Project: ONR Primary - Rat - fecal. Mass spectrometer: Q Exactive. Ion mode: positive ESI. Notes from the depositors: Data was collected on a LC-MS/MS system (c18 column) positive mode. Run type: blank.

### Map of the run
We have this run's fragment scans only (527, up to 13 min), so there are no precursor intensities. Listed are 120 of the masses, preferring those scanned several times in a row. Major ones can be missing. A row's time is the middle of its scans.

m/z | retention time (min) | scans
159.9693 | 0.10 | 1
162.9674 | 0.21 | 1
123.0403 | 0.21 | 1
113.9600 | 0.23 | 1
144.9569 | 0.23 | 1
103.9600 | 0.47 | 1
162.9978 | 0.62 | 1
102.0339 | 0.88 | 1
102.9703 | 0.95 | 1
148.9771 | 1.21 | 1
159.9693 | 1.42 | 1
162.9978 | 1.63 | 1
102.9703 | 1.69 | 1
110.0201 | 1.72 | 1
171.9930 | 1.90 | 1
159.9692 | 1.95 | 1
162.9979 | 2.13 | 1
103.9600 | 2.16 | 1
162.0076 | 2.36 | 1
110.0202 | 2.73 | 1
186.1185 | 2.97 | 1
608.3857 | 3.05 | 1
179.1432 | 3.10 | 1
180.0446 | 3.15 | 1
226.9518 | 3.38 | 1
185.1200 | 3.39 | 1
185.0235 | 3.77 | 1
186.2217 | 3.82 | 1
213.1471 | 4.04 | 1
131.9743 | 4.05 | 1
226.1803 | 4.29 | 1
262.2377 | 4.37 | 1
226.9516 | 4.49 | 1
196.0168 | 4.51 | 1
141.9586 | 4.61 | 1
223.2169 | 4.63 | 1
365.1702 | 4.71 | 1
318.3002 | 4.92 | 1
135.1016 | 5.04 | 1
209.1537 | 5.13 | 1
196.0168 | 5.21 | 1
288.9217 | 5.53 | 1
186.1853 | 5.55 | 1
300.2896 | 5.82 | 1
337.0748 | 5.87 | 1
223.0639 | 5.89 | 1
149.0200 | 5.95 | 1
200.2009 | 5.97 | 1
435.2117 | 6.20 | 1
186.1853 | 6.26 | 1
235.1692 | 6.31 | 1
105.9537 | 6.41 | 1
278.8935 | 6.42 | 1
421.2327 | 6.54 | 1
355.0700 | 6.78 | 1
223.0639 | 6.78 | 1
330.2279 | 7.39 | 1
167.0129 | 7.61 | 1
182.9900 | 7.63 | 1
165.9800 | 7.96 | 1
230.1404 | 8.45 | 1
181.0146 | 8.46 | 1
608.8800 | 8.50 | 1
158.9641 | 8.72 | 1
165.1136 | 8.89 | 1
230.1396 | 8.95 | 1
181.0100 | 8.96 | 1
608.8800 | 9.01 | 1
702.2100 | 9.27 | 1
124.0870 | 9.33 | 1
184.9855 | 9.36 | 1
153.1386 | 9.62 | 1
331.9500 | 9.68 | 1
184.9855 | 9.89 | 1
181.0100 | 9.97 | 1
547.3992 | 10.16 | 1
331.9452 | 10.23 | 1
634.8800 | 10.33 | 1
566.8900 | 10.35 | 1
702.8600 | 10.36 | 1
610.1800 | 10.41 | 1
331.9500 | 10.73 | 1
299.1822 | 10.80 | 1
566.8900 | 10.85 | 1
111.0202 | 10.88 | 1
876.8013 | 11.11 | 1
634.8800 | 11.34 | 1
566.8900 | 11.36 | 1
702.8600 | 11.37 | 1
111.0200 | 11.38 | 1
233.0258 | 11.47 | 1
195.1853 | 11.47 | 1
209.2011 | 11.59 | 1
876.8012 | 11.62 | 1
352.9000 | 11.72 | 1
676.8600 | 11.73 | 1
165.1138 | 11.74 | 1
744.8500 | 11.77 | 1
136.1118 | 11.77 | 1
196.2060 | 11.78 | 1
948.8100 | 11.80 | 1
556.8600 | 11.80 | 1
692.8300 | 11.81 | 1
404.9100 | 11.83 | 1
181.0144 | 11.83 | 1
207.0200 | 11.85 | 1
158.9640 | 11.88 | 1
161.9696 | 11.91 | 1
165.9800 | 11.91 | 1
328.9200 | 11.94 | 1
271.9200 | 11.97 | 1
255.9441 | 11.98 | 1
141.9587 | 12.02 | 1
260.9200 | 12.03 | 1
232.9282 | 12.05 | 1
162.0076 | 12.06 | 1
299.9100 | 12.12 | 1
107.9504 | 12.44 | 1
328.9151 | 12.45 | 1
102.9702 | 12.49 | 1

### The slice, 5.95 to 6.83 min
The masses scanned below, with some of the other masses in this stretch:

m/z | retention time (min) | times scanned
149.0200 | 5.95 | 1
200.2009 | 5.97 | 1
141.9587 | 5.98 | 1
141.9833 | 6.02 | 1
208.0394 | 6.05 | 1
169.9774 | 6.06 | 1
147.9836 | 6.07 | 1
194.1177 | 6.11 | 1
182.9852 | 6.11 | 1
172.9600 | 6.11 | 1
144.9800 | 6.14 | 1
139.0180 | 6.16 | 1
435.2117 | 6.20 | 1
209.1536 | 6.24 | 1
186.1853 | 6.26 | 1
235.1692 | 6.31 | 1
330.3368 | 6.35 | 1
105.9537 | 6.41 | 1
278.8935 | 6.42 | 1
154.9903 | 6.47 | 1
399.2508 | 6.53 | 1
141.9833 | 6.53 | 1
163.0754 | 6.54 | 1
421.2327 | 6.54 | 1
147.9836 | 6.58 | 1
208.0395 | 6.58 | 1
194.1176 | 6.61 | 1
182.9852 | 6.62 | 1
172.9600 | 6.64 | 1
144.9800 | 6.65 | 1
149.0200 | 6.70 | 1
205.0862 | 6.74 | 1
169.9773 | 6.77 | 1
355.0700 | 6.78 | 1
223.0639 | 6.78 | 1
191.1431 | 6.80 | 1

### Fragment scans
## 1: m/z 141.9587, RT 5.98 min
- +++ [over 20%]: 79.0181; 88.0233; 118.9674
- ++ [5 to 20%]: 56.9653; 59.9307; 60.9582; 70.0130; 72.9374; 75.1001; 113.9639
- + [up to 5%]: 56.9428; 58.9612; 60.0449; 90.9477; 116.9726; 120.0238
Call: Reads as inorganic or metal-containing ion. Estimated probability 0.80.

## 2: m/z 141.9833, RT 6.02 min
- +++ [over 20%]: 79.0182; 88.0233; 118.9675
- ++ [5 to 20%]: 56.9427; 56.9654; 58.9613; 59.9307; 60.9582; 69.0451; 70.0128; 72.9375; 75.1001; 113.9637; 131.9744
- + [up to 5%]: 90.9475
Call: Unassigned.

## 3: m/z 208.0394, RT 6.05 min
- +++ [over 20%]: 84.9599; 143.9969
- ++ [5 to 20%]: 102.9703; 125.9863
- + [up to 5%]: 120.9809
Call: Reads as calcium adduct ion (CaC7H10N3O2+). Estimated probability 0.80.

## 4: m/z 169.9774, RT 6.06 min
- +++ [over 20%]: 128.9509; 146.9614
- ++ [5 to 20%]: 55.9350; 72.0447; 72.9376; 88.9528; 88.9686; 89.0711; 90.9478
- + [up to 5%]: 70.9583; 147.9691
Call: Reads as inorganic or metal-containing ion. Estimated probability 0.80.

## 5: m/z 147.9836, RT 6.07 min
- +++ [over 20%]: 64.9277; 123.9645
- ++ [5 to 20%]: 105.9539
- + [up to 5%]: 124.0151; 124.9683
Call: Reads as inorganic or metal-containing ion. Estimated probability 0.80.

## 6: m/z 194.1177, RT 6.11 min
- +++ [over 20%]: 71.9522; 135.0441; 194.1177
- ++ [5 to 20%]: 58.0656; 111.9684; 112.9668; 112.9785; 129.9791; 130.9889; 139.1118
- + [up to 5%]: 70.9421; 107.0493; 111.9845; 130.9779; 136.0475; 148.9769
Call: C11H16NO2+; most likely C11H16NO2 as [M]+. No structure assigned.

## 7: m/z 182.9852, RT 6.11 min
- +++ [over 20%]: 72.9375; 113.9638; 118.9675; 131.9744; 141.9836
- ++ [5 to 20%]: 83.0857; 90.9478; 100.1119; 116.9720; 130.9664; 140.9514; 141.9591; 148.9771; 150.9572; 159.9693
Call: Reads as inorganic or metal-containing ion. Estimated probability 0.80.

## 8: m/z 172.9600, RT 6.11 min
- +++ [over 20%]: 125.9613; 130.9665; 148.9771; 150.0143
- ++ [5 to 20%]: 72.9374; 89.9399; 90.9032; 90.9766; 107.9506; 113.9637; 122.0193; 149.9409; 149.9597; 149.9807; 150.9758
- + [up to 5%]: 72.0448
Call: Reads as inorganic or metal-containing ion. Estimated probability 0.80.

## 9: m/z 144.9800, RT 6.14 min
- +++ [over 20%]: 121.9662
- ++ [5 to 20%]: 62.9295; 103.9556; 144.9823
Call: Reads as inorganic or metal-containing ion. This scan alone may not settle the call. Estimated probability 0.78.

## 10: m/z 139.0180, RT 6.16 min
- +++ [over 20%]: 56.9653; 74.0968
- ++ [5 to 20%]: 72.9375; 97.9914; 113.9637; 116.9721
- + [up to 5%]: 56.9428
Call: Reads as inorganic or metal-containing ion. Estimated probability 0.80.

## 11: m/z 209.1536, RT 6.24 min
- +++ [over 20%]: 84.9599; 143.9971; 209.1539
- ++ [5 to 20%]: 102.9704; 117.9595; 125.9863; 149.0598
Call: The ion is C13H21O2+. This scan alone may not settle the call. Some main peaks are unassigned, so the spectrum may be mixed.

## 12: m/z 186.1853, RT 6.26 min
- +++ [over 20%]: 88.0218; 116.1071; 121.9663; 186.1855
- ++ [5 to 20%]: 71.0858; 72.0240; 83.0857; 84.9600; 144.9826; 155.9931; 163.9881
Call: C11H24NO+; most likely C11H23NO as [M+H]+. No structure assigned.

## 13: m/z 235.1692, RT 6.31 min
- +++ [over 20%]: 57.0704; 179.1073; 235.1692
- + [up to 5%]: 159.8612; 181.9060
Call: C15H23O2+; most likely C15H22O2 as [M+H]+. No structure assigned. Estimated probability 0.86.
Candidates for C15H22O2 [M+H]+, with the chance of each:
3,5-Ditert-butyl-4-hydroxybenzaldehyde, CC(C)(C)c1cc(C=O)cc(C(C)(C)C)c1O, p=0.40
3,5-Di-tert-butylsalicylaldehyde, CC(C)(C)c1cc(C=O)c(O)c(C(C)(C)C)c1, p=0.08
none of these, p=0.52
Peaks:
235.1692: precursor
179.1073: C11H15O2+ (C4H8 lost)
57.0704: C4H9+ (C11H14O2 lost)

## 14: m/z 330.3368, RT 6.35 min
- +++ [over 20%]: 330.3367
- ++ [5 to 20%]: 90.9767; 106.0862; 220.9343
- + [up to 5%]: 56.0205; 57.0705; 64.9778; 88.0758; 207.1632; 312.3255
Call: The ion is C20H44NO2+.

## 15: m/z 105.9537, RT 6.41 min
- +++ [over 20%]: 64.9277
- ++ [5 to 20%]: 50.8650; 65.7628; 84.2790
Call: Reads as inorganic or metal-containing ion. This scan alone may not settle the call. Estimated probability 0.78.

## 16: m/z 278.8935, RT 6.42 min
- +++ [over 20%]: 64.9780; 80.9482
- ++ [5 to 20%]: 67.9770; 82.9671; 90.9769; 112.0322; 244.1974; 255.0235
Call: Reads as inorganic or metal-containing ion. Estimated probability 0.80.

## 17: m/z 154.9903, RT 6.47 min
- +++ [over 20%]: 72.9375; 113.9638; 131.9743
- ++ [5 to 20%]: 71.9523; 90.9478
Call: Reads as inorganic or metal-containing ion. Estimated probability 0.80.

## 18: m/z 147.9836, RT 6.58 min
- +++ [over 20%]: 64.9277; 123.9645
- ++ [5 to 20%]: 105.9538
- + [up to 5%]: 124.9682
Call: Reads as inorganic or metal-containing ion. Estimated probability 0.80.

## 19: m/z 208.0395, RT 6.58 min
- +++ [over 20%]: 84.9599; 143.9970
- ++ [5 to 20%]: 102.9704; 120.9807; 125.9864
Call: Reads as calcium adduct ion (CaC7H10N3O2+). Estimated probability 0.80.

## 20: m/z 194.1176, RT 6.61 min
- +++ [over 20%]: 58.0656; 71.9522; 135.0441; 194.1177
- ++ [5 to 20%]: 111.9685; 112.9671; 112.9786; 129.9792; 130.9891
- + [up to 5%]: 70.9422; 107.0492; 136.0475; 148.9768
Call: C11H16NO2+; most likely C11H16NO2 as [M]+. No structure assigned.

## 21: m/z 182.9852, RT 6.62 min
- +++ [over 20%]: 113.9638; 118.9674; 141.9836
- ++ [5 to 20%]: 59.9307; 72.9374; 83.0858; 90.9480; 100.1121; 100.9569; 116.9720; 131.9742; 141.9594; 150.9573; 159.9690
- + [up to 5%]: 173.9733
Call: Reads as inorganic or metal-containing ion. Estimated probability 0.80.

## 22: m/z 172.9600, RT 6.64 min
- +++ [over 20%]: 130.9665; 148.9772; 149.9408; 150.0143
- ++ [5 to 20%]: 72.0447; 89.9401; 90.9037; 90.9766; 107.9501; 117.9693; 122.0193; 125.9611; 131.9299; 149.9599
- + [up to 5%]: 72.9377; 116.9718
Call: Reads as inorganic or metal-containing ion. Estimated probability 0.80.

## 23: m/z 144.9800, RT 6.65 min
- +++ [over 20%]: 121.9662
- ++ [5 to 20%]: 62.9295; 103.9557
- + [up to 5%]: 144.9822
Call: Reads as inorganic or metal-containing ion. This scan alone may not settle the call. Estimated probability 0.78.

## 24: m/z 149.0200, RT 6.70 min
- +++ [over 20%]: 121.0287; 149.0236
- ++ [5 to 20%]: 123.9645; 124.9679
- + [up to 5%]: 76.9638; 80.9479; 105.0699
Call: Reads as inorganic or metal-containing ion. Estimated probability 0.65.

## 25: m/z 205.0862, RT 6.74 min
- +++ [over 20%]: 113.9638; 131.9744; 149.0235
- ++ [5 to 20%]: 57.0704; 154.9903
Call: The ion is C12H13O3+. This scan alone may not settle the call. Some main peaks are unassigned, so the spectrum may be mixed.

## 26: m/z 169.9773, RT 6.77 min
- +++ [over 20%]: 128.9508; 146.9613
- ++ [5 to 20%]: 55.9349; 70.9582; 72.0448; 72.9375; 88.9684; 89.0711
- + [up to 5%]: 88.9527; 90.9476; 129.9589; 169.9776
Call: Reads as inorganic or metal-containing ion. Estimated probability 0.80.

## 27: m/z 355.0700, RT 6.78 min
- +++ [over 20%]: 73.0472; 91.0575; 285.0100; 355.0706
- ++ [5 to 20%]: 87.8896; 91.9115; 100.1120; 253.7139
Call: Reads as siloxane background ion. Estimated probability 0.95.

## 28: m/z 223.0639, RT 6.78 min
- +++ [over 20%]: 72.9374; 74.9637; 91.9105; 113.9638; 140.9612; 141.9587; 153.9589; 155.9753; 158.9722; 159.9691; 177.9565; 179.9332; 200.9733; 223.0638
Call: Reads as inorganic or metal-containing ion. Estimated probability 0.80.

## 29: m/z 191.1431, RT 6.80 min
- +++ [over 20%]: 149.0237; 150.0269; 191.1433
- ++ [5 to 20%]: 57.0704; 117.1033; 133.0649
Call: Best ion formula, uncertain: C13H19O+. Another ion of the same compound would help confirm this. Some main peaks are unassigned, so the spectrum may be mixed.

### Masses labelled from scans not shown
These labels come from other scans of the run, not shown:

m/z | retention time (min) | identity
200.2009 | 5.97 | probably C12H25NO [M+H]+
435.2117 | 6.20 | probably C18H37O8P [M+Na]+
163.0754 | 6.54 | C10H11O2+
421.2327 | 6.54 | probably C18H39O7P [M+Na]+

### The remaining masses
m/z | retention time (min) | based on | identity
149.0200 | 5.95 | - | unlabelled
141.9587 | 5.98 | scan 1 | probably an inorganic or metal-containing ion
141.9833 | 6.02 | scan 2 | unlabelled
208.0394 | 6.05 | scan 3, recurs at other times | probably a calcium adduct ion (perhaps background, or a peak's tail)
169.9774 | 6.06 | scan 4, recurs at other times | probably an inorganic or metal-containing ion (perhaps background, or a peak's tail)
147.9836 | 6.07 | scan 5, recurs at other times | probably an inorganic or metal-containing ion (perhaps background, or a peak's tail)
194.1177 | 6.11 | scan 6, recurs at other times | probably C11H16NO2 [M]+ (perhaps background, or a peak's tail)
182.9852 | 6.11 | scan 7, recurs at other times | probably an inorganic or metal-containing ion (perhaps background, or a peak's tail)
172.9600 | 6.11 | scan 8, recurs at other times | probably an inorganic or metal-containing ion (perhaps background, or a peak's tail)
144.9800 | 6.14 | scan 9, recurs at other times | probably an inorganic or metal-containing ion (perhaps background, or a peak's tail)
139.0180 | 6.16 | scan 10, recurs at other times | probably an inorganic or metal-containing ion (perhaps background, or a peak's tail)
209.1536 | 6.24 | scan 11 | probably C13H21O2+ (the spectrum may be mixed)
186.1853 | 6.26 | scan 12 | probably C11H23NO [M+H]+
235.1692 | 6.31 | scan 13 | probably C15H22O2 [M+H]+
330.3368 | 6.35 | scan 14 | probably C20H44NO2+
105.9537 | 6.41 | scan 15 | probably an inorganic or metal-containing ion
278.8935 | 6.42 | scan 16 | probably an inorganic or metal-containing ion
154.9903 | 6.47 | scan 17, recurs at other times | probably an inorganic or metal-containing ion (perhaps background, or a peak's tail)
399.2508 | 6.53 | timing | probably [M+H]+ of the molecule that gives 421.2327 (C18H39O7P)
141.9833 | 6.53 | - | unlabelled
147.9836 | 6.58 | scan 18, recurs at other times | probably an inorganic or metal-containing ion (perhaps background, or a peak's tail)
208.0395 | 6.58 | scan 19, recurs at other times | probably a calcium adduct ion (perhaps background, or a peak's tail)
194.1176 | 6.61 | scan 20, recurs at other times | probably C11H16NO2 [M]+ (perhaps background, or a peak's tail)
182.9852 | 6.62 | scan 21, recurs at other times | probably an inorganic or metal-containing ion (perhaps background, or a peak's tail)
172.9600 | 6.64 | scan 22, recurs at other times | probably an inorganic or metal-containing ion (perhaps background, or a peak's tail)
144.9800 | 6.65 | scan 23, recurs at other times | probably an inorganic or metal-containing ion (perhaps background, or a peak's tail)
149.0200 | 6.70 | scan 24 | probably an inorganic or metal-containing ion
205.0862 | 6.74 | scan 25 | probably C12H13O3+ (the spectrum may be mixed)
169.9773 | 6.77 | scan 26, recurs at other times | probably an inorganic or metal-containing ion (perhaps background, or a peak's tail)
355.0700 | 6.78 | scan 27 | probably a siloxane background ion
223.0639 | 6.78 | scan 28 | probably an inorganic or metal-containing ion
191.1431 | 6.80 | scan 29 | tentatively C13H19O+ (the spectrum may be mixed)

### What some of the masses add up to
- At 6.54 min, 2 masses probably come from one molecule, C18H39O7P: 421.2327 [M+Na]+ and 399.2508 [M+H]+.